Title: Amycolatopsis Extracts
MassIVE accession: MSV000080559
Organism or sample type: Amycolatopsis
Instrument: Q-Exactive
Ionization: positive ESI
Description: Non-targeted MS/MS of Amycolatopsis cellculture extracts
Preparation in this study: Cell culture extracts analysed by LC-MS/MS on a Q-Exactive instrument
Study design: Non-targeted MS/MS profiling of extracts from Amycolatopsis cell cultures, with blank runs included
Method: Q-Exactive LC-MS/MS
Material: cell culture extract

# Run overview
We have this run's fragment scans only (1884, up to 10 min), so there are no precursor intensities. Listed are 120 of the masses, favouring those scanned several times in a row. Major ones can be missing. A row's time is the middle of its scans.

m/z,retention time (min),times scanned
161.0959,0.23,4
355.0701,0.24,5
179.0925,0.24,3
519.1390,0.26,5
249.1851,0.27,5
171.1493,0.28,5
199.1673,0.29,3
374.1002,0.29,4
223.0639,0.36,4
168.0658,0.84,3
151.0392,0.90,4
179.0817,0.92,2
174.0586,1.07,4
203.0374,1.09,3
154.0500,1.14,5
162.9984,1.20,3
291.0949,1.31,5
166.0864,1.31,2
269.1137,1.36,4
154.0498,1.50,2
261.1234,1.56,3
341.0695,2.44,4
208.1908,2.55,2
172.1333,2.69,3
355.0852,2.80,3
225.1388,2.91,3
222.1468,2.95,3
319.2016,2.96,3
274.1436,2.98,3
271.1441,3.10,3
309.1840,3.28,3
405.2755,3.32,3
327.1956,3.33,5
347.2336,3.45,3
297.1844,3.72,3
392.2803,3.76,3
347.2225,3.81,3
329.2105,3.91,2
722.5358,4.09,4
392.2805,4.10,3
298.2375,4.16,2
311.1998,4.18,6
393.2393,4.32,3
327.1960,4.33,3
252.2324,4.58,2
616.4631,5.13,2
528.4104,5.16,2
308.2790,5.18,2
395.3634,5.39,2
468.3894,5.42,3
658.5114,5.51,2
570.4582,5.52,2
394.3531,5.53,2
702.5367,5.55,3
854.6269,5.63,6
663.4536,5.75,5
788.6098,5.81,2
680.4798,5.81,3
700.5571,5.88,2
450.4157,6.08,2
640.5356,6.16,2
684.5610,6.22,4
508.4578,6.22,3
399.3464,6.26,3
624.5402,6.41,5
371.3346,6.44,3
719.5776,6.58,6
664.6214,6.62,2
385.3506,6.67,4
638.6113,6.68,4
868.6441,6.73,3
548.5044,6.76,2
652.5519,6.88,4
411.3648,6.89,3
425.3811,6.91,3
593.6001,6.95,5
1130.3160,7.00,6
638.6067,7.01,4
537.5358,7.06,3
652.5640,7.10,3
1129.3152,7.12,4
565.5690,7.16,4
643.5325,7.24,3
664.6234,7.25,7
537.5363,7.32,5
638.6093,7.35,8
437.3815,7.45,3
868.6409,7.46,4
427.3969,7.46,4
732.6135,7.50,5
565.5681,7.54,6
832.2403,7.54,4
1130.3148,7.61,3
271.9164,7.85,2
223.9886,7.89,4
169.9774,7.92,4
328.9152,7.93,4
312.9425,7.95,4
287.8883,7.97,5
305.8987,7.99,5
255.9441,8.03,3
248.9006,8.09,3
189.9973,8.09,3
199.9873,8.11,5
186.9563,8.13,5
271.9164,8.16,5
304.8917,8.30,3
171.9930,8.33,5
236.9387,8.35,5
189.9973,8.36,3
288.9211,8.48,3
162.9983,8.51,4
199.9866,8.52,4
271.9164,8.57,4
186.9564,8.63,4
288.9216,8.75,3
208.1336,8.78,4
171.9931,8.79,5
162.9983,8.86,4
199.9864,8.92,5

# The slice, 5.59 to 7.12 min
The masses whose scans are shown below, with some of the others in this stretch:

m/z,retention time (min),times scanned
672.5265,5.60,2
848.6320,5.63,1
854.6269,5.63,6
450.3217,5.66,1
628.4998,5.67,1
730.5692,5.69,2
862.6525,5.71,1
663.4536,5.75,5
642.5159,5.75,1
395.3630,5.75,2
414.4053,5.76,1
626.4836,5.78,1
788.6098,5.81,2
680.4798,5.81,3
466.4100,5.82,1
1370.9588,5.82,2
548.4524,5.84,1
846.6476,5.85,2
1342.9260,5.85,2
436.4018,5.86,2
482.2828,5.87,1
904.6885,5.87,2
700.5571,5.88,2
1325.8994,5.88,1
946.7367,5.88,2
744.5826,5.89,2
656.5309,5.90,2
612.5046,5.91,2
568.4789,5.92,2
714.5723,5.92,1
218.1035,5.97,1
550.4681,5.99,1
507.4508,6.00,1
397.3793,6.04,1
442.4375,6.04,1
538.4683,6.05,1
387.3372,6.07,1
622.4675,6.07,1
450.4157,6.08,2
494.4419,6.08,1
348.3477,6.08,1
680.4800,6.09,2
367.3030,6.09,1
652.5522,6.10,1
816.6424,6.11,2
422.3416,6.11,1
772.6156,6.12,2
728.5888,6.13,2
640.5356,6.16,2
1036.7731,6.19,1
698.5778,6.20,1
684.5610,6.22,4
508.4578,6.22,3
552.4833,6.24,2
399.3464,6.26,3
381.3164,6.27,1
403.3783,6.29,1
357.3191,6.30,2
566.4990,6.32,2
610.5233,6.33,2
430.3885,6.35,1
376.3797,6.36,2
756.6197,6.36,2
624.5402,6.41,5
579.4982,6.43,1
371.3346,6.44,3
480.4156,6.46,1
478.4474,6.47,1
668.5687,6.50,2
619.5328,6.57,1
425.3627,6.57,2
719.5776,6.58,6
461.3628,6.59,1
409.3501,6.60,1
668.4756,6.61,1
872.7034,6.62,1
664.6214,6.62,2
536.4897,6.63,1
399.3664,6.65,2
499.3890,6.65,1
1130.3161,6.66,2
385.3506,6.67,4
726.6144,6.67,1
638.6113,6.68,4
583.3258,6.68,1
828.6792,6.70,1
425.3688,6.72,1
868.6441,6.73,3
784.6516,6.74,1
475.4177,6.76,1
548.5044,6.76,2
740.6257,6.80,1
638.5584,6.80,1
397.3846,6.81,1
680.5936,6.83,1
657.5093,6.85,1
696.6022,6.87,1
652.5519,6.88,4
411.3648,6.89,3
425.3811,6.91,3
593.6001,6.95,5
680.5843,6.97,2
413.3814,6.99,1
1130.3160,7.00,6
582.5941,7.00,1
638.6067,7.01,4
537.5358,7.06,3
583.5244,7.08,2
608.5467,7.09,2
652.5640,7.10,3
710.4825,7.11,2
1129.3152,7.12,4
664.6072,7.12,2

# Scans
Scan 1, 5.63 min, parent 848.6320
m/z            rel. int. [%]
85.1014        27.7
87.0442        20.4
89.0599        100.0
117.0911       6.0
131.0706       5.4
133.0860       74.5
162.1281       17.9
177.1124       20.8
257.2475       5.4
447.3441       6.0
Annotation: Peaks explained: 177.1124 C8H17O4+, 162.1281 C11H16N+, 133.0860 C6H13O3+, 89.0599 C4H9O2+, 87.0442 C4H7O2+, 85.1014 C6H13+. Ion C42H90NO15+, likely [M+NH4]+ of C42H86O15; structure open. Class: Organooxygen compounds.
Structure candidates for C42H86O15 [M+NH4]+, most likely first: CCCCCCCCCCCCCCOCCOCCOCCOCCOCCOCCOCCOCCOCCOCCOCCOCCOCCOCCO (0.47); something else (0.53)

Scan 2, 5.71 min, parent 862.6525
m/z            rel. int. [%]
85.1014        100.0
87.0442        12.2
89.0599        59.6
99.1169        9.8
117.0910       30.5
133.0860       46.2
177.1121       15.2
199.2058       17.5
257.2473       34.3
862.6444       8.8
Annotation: Fragment formulas: 257.2473 C16H33O2+, 133.0860 C6H13O3+, 89.0599 C4H9O2+, 85.1014 C6H13+. Ion C43H92NO15+, likely [M+NH4]+ of C43H88O15; structure open. Class: Organooxygen compounds.
Structure candidates for C43H88O15 [M+NH4]+, most likely first: CCCCCCCCCCOCC(C)OCC(C)OCC(C)OCC(C)OCC(C)OCCOCCOCCOCCOCCOCCOCCOCCOCCO (in silico) (0.22); something else (0.78)

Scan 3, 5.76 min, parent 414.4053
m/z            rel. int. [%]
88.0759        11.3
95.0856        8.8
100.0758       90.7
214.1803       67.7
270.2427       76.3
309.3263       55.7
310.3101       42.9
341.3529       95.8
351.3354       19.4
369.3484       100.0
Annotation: Mass differences fit C2H7N to 369.3484. Low-mass fragments fit 95.0856 C7H11+, 88.0759 C4H10NO+.

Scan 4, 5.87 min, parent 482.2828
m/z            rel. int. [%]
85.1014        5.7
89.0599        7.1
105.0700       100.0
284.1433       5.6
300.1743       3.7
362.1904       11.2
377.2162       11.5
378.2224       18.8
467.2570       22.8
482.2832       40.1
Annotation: Assigned ions: 378.2224 C28H28N+, 362.1904 C27H24N+, 105.0700 C8H9+, 85.1014 C6H13+. Tentatively N,4-bis(1-phenylethyl)-N-[4-(1-phenylethyl)phenyl]aniline, CC(c1ccccc1)c1ccc(N(c2ccc(C(C)c3ccccc3)cc2)C(C)c2ccccc2)cc1 or a related isomer (C36H35N, [M+H]+).
Structure candidates for C36H35N [M+H]+, most likely first: N,4-bis(1-phenylethyl)-N-[4-(1-phenylethyl)phenyl]aniline, CC(c1ccccc1)c1ccc(N(c2ccc(C(C)c3ccccc3)cc2)C(C)c2ccccc2)cc1 (0.34); something else (0.66)

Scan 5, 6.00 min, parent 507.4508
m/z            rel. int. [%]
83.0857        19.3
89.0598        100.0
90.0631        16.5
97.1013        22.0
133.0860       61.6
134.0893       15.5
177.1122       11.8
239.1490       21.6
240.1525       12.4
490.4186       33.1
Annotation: Low-mass fragments fit 97.1013 C7H13+, 89.0598 C4H9O2+, 83.0857 C6H11+. Possible markers: 89.0598 (polyethylene glycol unit).

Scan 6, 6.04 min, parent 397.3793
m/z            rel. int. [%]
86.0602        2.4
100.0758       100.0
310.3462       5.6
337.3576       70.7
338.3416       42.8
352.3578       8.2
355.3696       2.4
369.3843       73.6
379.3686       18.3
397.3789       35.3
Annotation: Fragments: 369.3843 C23H49N2O+, 337.3576 C22H45N2+, 100.0758 C5H10NO+. Composition C24H49N2O2+; not identified further. Class: Carboxylic acids and derivatives.

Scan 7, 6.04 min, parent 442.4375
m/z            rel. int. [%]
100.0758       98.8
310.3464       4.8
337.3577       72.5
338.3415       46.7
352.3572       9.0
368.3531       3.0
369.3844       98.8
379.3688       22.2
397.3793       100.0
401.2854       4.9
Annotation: Mass differences fit C2H7N to 397.3793. Candidate ion formulas, none certain: C26H56N3O2+, score 0.48.

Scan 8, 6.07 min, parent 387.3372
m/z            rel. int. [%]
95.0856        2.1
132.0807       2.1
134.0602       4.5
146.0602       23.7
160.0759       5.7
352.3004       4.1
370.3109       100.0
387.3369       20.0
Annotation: Peaks explained: 370.3109 C25H40NO+, 352.3004 C25H38N+, 160.0759 C10H10NO+, 146.0602 C9H8NO+, 134.0602 C8H8NO+. Ion C25H43N2O+, likely [M+H]+ of C25H42N2O; structure open.
Structure candidates for C25H42N2O [M+H]+, most likely first: CCCCCCCCC=CCCCCCCCCNc1ccccc1C(N)=O (in silico) (0.21); something else (0.79)

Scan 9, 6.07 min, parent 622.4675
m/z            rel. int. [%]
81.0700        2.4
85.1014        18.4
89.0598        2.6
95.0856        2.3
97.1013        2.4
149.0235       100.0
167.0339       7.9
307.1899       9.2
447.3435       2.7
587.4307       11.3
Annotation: Mass differences fit H2O + NH3 to 587.4307. Tentative composition C34H65NNaO7+. Another ion of the same compound would help confirm this.

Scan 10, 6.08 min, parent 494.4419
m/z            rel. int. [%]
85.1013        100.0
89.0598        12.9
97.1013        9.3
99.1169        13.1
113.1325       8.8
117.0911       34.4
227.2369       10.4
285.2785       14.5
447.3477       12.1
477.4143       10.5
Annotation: Fragments: 117.0911 C6H13O2+, 99.1169 C7H15+, 85.1013 C6H13+. Ion C27H60NO6+, likely [M+NH4]+ of C27H56O6; structure open.
Structure candidates for C27H56O6 [M+NH4]+, most likely first: CCCCCCCCCCCCOCC(C)OCC(C)OCC(C)OCC(C)OCC(C)O (in silico) (0.20); CCCCCCCCCCCCOC(C)COC(C)COC(C)COC(C)COC(C)CO (0.07); something else (0.73)

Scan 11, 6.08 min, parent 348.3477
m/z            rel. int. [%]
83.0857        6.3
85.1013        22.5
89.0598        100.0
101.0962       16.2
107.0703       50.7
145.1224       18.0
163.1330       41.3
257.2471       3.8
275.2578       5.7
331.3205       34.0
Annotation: Assigned ions: 331.3205 C20H43O3+, 163.1330 C8H19O3+, 107.0703 C4H11O3+, 85.1013 C6H13+. Ion C20H46NO3+, likely [M+NH4]+ of C20H42O3; structure open.
Structure candidates for C20H42O3 [M+NH4]+, most likely first: 1-[2-(2-butoxyethoxy)ethoxy]dodecane, CCCCCCCCCCCCOCCOCCOCCCC (0.44); something else (0.56)

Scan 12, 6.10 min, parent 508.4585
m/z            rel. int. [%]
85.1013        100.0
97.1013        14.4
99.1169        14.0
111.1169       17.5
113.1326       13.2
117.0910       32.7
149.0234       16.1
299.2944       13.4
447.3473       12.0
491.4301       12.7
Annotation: Assigned product ions: 117.0910 C6H13O2+, 111.1169 C8H15+, 85.1013 C6H13+. Ion C28H62NO6+, likely [M+NH4]+ of C28H58O6; structure open. Class: Organooxygen compounds.
Structure candidates for C28H58O6 [M+NH4]+, most likely first: CCCCCCCCCCCCCOCC(C)OCC(C)OCC(C)OCC(C)OCC(C)O (in silico) (0.17); something else (0.83)

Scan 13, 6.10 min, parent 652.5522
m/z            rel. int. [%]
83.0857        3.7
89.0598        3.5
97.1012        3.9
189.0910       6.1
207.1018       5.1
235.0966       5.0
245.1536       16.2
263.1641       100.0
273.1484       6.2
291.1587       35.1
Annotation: Peaks explained: 291.1587 C17H23O4+, 263.1641 C16H23O3+, 245.1536 C16H21O2+. Ion C39H74NO6+, likely [M+NH4]+ of C39H70O6; structure open.

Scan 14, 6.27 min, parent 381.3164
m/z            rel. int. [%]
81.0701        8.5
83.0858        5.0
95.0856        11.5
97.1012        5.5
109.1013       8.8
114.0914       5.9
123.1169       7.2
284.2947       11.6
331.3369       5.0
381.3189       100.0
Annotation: Low-mass fragments fit 123.1169 C9H15+, 109.1013 C8H13+, 97.1012 C7H13+, 95.0856 C7H11+, 81.0701 C6H9+.

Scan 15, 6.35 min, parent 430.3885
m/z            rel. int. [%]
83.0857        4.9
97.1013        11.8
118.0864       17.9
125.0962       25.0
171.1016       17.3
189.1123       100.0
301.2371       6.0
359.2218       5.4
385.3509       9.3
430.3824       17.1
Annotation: Assigned product ions: 189.1123 C9H17O4+, 171.1016 C9H15O3+, 125.0962 C8H13O+, 97.1013 C7H13+. Tentatively Bis(2-ethylhexyl) nonanedioate, CCCCC(CC)COC(=O)CCCCCCCC(=O)OCC(CC)CCCC or a related isomer (C25H48O4, [M+NH4]+). Class: Fatty Acyls.
Structure candidates for C25H48O4 [M+NH4]+, most likely first: Bis(2-ethylhexyl) nonanedioate, CCCCC(CC)COC(=O)CCCCCCCC(=O)OCC(CC)CCCC (0.19); something else (0.81)

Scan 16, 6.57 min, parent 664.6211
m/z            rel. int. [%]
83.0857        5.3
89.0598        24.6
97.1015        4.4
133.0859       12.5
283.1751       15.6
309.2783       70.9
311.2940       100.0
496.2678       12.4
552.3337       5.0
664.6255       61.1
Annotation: Ion C42H82NO4+, likely [M]+ of C42H82NO4; structure open. This scan alone may not settle the call.
Structure candidates for C42H82NO4 [M]+, most likely first: CCCCCCCCC=CCCCCCCCC(=O)OCC[N+](C)(C)CCOC(=O)CCCCCCCCCCCCCCCCC (in silico) (0.17); something else (0.83)

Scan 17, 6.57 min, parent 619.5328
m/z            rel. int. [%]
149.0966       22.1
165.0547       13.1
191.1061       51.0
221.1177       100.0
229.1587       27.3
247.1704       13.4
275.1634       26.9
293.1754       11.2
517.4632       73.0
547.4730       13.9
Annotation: Candidate ion formulas, none certain: C39H71O5+, score 0.36.

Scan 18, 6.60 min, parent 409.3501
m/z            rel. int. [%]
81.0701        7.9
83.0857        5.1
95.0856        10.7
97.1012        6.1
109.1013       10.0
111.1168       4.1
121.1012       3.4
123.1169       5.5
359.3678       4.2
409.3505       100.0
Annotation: Candidate ion formulas, none certain: C26H49OS+, score 0.52. Assuming C26H49OS+: fragments: 109.1013 C8H13+, 95.0856 C7H11+, 81.0701 C6H9+.

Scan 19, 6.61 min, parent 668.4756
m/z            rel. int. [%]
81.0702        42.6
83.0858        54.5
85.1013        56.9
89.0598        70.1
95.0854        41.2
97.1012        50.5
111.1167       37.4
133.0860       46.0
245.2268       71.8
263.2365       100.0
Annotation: Low-mass fragments fit 97.1012 C7H13+, 89.0598 C4H9O2+, 85.1013 C6H13+, 83.0858 C6H11+, 81.0702 C6H9+. Possible markers: 89.0598 (polyethylene glycol unit). Candidate ion formulas, none certain: C37H66NO9+, score 0.23.

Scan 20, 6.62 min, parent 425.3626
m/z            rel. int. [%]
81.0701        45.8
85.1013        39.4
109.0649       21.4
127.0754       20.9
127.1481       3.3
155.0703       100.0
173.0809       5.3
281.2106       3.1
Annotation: Assigned ions: 155.0703 C8H11O3+, 109.0649 C7H9O+, 85.1013 C6H13+, 81.0701 C6H9+. [M+H]+ of C26H48O4, probably DINCH, CC(C)CCCCCCOC(=O)C1CCCCC1C(=O)OCCCCCCC(C)C. Class: Fatty Acyls.
Structure candidates for C26H48O4 [M+H]+, most likely first: DINCH, CC(C)CCCCCCOC(=O)C1CCCCC1C(=O)OCCCCCCC(C)C (0.82); dinonyl cyclohexane-1,2-dicarboxylate, CCCCCCCCCOC(=O)C1CCCCC1C(=O)OCCCCCCCCC (0.04); something else (0.14)

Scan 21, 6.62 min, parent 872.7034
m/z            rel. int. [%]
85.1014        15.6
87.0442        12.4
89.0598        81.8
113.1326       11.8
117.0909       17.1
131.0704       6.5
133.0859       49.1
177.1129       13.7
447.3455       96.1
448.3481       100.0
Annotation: Low-mass fragments fit 113.1326 C8H17+, 89.0598 C4H9O2+, 87.0442 C4H7O2+, 85.1014 C6H13+. Possible markers: 89.0598 (polyethylene glycol unit).

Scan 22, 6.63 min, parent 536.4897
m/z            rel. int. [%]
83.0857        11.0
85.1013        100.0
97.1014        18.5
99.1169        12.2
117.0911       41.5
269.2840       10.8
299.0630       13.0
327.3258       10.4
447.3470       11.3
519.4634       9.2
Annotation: Tentative composition C30H66NO6+. This scan alone may not settle the call.
Structure candidates for C30H62O6 [M+NH4]+, most likely first: CCCCCCCCCCOCCOCCOCCOCCOCCOCCCCCCCCCC (0.16); CCCCCCCCCCCCCCCCCCCCOCCOCCOCCOCCOCCO (in silico) (0.06); something else (0.78)

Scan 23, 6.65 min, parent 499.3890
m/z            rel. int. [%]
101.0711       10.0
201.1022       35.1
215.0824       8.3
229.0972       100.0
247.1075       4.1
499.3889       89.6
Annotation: Candidate ion formulas, none certain: C31H51N2O3+, score 0.53. If right, neutral C31H50N2O3, [M+H]+. Assuming C31H51N2O3+: fragment formulas: 229.0972 C13H13N2O2+, 201.1022 C12H13N2O+, 101.0711 C4H9N2O+.

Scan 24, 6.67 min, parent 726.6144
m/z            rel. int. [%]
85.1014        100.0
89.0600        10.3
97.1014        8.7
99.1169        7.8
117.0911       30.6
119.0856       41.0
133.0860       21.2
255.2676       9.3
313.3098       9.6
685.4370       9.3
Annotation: Tentative composition C39H84NO10+. This scan alone may not settle the call.

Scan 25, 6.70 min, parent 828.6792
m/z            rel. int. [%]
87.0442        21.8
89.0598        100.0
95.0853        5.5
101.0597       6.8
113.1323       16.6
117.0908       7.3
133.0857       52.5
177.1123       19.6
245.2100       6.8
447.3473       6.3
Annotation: Tentative composition C44H94NO12+. This scan alone may not settle the call.

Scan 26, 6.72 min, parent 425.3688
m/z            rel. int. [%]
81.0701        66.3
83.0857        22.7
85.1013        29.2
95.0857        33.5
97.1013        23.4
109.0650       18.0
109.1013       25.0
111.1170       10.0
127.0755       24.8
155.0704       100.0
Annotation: Low-mass fragments fit 109.1013 C8H13+, 97.1013 C7H13+, 95.0857 C7H11+, 85.1013 C6H13+, 81.0701 C6H9+.

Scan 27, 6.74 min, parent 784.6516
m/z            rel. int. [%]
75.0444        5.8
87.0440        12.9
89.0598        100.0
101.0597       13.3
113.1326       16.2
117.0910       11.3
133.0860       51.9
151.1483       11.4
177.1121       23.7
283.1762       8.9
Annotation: Fragments: 113.1326 C8H17+, 101.0597 C5H9O2+, 87.0440 C4H7O2+. Ion C42H90NO11+, likely [M+NH4]+ of C42H86O11; structure open.

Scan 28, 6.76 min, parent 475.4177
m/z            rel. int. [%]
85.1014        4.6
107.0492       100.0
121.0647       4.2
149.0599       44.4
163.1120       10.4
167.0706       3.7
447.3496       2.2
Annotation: Assigned ions: 163.1120 C11H15O+, 149.0599 C9H9O2+, 107.0492 C7H7O+. Tentatively octadecyl 3-(3-tert-butyl-4-hydroxyphenyl)propanoate, CCCCCCCCCCCCCCCCCCOC(=O)CCc1ccc(O)c(C(C)(C)C)c1 or a related isomer (C31H54O3, [M+H]+).
Structure candidates for C31H54O3 [M+H]+, most likely first: octadecyl 3-(3-tert-butyl-4-hydroxyphenyl)propanoate, CCCCCCCCCCCCCCCCCCOC(=O)CCc1ccc(O)c(C(C)(C)C)c1 (0.41); tetradecyl 3-(3,5-ditert-butyl-4-hydroxyphenyl)propanoate, CCCCCCCCCCCCCCOC(=O)CCc1cc(C(C)(C)C)c(O)c(C(C)(C)C)c1 (0.04); something else (0.55)

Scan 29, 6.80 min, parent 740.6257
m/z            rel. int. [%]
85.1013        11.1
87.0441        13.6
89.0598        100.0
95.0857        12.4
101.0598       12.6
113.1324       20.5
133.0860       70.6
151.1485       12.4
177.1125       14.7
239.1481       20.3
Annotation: Low-mass fragments fit 151.1485 C11H19+, 113.1324 C8H17+, 95.0857 C7H11+, 89.0598 C4H9O2+, 87.0441 C4H7O2+. Possible markers: 89.0598 (polyethylene glycol unit).

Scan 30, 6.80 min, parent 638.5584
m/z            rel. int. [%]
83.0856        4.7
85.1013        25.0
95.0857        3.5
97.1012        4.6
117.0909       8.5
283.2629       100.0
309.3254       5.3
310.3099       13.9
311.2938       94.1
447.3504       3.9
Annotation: Ion C35H76NO8+, likely [M+NH4]+ of C35H72O8; structure open. This scan alone may not settle the call.
Structure candidates for C35H72O8 [M+NH4]+, most likely first: CCCCCCCCCCCCCCOCC(C)OCC(C)OCC(C)OCC(C)OCC(C)OCC(C)OCC(C)O (in silico) (0.13); something else (0.87)

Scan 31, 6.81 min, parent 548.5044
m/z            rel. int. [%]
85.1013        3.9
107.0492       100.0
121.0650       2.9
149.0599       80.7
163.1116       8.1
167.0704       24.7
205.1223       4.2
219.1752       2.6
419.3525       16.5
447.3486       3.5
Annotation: Fragment formulas: 419.3525 C27H47O3+, 205.1223 C13H17O2+, 167.0704 C9H11O3+, 163.1116 C11H15O+, 149.0599 C9H9O2+, 107.0492 C7H7O+. Tentatively Irganox 1076, CCCCCCCCCCCCCCCCCCOC(=O)CCc1cc(C(C)(C)C)c(O)c(C(C)(C)C)c1 or a related isomer (C35H62O3, [M+NH4]+). Class: Fatty Acyls.

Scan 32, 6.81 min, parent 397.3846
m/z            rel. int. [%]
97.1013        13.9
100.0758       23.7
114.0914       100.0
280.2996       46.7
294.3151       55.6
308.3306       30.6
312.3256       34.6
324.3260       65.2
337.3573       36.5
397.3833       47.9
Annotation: Low-mass fragments fit 97.1013 C7H13+.

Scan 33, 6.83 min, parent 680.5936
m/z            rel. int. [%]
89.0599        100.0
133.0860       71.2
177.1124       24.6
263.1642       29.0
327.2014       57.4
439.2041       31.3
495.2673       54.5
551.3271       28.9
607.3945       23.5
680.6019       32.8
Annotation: Low-mass fragments fit 89.0599 C4H9O2+. Possible markers: 89.0599 (polyethylene glycol unit).

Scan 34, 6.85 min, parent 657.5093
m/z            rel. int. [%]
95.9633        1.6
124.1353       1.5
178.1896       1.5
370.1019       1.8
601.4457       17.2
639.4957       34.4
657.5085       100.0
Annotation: Mass differences fit H2O to 639.4957, C4H8 to 601.4457. Ion C39H70NaO6+, likely [M+Na]+ of C39H70O6; structure open. Another ion of the same compound would help confirm this.

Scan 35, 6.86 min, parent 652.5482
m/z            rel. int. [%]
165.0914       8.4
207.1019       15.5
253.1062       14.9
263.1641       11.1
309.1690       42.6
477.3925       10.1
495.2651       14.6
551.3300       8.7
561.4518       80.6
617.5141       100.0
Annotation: Appears at about the same time as scan 34, and together they fit one molecule, C39H70O6, as [M+Na]+ there and [M+NH4]+ here. That would make the ion C39H74NO6+.

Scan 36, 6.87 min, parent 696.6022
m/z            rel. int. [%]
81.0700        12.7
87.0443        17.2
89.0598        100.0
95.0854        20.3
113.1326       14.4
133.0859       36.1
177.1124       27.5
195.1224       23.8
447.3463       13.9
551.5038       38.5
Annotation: Assigned product ions: 551.5038 C35H67O4+, 195.1224 C8H19O5+, 95.0854 C7H11+. Tentative composition C38H82NO9+.

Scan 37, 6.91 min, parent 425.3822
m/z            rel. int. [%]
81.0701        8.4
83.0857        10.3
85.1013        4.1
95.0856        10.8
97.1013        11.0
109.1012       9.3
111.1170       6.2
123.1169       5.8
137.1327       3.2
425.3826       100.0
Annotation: Low-mass fragments fit 109.1012 C8H13+, 97.1013 C7H13+, 95.0856 C7H11+, 83.0857 C6H11+, 81.0701 C6H9+. Candidate ion formulas, none certain: C27H53OS+, score 0.35.

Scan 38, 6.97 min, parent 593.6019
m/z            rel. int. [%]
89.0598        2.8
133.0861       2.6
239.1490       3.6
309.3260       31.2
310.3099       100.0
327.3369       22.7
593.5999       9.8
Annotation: Fragments: 310.3099 C20H40NO+, 309.3260 C20H41N2+. Likely CCCCCCCCCCCCCCCCCC(=O)NCCNC(=O)CCCCCCCCCCCCCCCCC or a close isomer (C38H76N2O2, [M+H]+). Class: Fatty Acyls.

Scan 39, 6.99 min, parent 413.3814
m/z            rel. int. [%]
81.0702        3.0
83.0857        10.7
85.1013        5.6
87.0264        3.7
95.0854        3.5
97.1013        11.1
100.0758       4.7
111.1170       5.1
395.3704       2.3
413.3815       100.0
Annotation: Mass differences fit H2O to 395.3704. Fragment formulas: 97.1013 C7H13+, 85.1013 C6H13+, 83.0857 C6H11+. Tentative composition C26H53OS+.

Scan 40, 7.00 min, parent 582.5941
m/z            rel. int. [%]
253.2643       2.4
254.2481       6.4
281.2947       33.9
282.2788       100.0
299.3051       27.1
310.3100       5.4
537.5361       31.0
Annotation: Mass differences fit C2H7N to 537.5361. Assigned product ions: 537.5361 C34H69N2O2+, 299.3051 C18H39N2O+, 282.2788 C18H36NO+, 281.2947 C18H37N2+. Tentatively N-[2-(hexadecanoylamino)ethyl]octadecanamide, CCCCCCCCCCCCCCCCCC(=O)NCCNC(=O)CCCCCCCCCCCCCCC or a related isomer (C36H72N2O2, [M+NH4]+).

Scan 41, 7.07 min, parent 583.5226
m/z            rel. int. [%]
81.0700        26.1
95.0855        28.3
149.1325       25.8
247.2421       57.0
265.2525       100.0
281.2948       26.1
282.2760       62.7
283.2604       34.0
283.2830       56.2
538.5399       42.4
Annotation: Low-mass fragments fit 149.1325 C11H17+, 95.0855 C7H11+, 81.0700 C6H9+.

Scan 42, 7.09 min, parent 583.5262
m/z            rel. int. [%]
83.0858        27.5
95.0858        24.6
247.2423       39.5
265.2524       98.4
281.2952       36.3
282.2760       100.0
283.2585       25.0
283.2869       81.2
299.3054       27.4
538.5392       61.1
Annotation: Ion C36H71O5+, likely [M+H]+ of C36H70O5; structure open. This scan alone may not settle the call.
Structure candidates for C36H70O5 [M+H]+, most likely first: 12-(12-hydroxyoctadecanoyloxy)octadecanoic acid, CCCCCCC(O)CCCCCCCCCCC(=O)OC(CCCCCC)CCCCCCCCCCC(=O)O (0.10); 12-(7-hydroxyoctadecanoyloxy)octadecanoic acid, CCCCCCCCCCCC(O)CCCCCC(=O)OC(CCCCCC)CCCCCCCCCCC(=O)O (0.03); something else (0.87)

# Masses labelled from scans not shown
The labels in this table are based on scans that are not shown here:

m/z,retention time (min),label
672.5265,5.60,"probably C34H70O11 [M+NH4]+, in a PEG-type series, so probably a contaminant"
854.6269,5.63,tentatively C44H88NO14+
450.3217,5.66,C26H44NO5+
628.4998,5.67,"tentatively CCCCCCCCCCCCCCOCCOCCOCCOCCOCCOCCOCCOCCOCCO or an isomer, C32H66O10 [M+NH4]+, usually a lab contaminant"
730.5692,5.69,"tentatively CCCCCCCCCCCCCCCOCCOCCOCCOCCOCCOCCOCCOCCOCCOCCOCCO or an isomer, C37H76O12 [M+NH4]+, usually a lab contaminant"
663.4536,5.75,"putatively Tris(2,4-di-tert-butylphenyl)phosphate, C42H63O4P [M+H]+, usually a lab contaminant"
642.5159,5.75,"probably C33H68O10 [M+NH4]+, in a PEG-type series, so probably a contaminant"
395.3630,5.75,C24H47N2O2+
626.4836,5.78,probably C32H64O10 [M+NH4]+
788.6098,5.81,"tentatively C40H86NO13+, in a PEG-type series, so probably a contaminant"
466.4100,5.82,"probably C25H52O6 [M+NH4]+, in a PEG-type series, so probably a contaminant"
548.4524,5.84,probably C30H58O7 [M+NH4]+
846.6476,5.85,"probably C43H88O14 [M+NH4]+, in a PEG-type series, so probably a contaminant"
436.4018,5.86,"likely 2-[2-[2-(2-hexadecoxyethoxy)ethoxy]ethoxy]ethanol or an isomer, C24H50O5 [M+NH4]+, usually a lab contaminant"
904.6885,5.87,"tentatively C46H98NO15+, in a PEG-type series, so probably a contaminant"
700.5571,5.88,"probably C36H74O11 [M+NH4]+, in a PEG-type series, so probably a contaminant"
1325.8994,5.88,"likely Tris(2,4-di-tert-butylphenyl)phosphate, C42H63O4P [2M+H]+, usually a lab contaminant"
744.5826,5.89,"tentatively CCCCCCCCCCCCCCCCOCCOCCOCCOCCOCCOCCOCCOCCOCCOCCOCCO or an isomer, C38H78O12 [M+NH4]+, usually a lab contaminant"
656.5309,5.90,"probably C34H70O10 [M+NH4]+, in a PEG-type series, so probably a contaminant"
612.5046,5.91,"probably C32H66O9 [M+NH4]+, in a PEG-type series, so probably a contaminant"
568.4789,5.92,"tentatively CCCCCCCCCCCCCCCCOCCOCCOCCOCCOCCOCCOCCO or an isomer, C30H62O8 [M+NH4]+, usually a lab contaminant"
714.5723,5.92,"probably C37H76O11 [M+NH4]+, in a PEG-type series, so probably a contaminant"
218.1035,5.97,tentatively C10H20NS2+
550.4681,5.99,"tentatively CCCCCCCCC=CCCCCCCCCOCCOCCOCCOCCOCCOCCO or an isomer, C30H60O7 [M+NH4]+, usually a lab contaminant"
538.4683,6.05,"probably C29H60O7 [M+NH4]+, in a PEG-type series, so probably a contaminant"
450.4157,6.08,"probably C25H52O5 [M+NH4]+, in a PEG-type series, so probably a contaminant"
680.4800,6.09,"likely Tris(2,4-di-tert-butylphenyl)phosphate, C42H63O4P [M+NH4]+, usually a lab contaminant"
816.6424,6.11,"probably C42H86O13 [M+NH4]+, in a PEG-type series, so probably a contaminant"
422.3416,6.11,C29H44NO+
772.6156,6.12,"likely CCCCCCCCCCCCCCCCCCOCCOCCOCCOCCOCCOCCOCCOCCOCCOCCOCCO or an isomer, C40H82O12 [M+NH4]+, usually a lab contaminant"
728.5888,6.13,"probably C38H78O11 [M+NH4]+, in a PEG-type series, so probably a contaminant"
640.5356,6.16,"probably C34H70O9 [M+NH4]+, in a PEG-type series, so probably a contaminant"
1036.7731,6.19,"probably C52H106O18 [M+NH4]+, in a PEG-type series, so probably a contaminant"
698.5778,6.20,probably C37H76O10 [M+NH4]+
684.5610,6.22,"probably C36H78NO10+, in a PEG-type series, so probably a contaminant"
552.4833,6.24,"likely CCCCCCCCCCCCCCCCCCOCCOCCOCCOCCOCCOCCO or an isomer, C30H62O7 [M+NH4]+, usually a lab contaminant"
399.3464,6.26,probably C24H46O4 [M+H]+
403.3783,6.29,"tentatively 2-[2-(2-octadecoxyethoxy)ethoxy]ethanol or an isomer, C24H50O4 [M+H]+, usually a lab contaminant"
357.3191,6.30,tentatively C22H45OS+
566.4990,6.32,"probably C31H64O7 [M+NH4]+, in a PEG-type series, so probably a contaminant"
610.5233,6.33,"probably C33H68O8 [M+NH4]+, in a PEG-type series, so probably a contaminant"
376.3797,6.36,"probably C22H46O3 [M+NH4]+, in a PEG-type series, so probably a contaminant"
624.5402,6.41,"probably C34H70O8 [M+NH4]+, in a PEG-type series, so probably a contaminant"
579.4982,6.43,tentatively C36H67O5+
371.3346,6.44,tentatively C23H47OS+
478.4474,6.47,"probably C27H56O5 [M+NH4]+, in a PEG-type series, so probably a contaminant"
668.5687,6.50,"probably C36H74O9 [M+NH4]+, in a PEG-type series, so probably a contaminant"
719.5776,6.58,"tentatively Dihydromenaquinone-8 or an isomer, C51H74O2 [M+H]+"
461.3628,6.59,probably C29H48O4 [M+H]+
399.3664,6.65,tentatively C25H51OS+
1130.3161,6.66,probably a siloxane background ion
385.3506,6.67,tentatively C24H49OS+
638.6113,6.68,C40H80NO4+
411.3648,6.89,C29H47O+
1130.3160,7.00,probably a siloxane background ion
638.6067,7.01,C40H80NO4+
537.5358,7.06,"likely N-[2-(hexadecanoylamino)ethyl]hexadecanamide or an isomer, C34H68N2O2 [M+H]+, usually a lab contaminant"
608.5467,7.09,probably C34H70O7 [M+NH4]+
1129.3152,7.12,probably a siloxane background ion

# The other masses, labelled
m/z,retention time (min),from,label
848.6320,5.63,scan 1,"probably C42H86O15 [M+NH4]+, in a PEG-type series, so probably a contaminant"
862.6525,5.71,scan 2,probably C43H88O15 [M+NH4]+
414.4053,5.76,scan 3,no label
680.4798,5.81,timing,"probably [M+NH4]+ of the molecule that gives 663.4536 (putatively Tris(2,4-di-tert-butylphenyl)phosphate), usually a lab contaminant"
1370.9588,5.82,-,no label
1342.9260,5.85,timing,"probably [2M+NH4]+ of the molecule that gives 1325.8994 (likely Tris(2,4-di-tert-butylphenyl)phosphate), usually a lab contaminant"
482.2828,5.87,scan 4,"tentatively N,4-bis(1-phenylethyl)-N-[4-(1-phenylethyl)phenyl]aniline or an isomer, C36H35N [M+H]+, usually a lab contaminant"
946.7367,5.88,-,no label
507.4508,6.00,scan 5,no label
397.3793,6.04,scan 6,C24H49N2O2+
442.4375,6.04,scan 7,no label
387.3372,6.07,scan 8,probably C25H42N2O [M+H]+
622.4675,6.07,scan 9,tentatively C34H65NNaO7+
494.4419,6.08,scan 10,"probably C27H56O6 [M+NH4]+, in a PEG-type series, so probably a contaminant"
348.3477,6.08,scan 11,"probably C20H42O3 [M+NH4]+, in a PEG-type series, so probably a contaminant"
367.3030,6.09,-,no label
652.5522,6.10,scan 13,probably C39H70O6 [M+NH4]+
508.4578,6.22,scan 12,"probably C28H58O6 [M+NH4]+, in a PEG-type series, so probably a contaminant"
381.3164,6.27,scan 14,no label
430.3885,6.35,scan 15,"tentatively Bis(2-ethylhexyl) nonanedioate or an isomer, C25H48O4 [M+NH4]+, usually a lab contaminant"
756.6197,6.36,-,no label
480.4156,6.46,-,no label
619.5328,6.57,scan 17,no label
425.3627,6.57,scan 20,"likely DINCH, C26H48O4 [M+H]+, usually a lab contaminant"
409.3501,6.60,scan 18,no label
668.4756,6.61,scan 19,no label
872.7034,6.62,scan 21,no label
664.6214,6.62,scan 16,probably C42H82NO4 [M]+
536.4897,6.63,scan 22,"tentatively C30H66NO6+, in a PEG-type series, so probably a contaminant"
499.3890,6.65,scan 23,no label
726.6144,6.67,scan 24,tentatively C39H84NO10+
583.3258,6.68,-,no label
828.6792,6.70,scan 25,tentatively C44H94NO12+
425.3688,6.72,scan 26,no label
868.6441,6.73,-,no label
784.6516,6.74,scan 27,probably C42H86O11 [M+NH4]+
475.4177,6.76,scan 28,"tentatively octadecyl 3-(3-tert-butyl-4-hydroxyphenyl)propanoate or an isomer, C31H54O3 [M+H]+, usually a lab contaminant"
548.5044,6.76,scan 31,"tentatively Irganox 1076 or an isomer, C35H62O3 [M+NH4]+, usually a lab contaminant"
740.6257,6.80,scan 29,no label
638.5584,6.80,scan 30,probably C35H72O8 [M+NH4]+
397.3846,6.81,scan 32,no label
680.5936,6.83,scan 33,no label
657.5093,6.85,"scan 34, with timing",probably [M+Na]+ of the molecule that gives 652.5519 (C39H70O6)
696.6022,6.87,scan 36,tentatively C38H82NO9+
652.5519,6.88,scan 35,probably C39H70O6 [M+NH4]+
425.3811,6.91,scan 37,no label
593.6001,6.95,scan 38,"likely CCCCCCCCCCCCCCCCCC(=O)NCCNC(=O)CCCCCCCCCCCCCCCCC or an isomer, C38H76N2O2 [M+H]+, usually a lab contaminant"
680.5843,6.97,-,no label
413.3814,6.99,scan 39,tentatively C26H53OS+
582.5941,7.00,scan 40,"tentatively N-[2-(hexadecanoylamino)ethyl]octadecanamide or an isomer, C36H72N2O2 [M+NH4]+, usually a lab contaminant"
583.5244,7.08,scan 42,probably C36H70O5 [M+H]+
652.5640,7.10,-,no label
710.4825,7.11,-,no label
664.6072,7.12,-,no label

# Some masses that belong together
- At 5.75 min, 2 masses probably come from one molecule, putatively Tris(2,4-di-tert-butylphenyl)phosphate (C42H63O4P), usually a lab contaminant: 663.4536 [M+H]+ and 680.4798 [M+NH4]+.
- At 5.88 min, 2 masses probably come from one molecule, likely Tris(2,4-di-tert-butylphenyl)phosphate (C42H63O4P), usually a lab contaminant: 1325.8994 [2M+H]+ and 1342.9260 [2M+NH4]+.
- At 6.88 min, 2 masses probably come from one molecule, C39H70O6: 652.5519 [M+NH4]+ and 657.5093 [M+Na]+.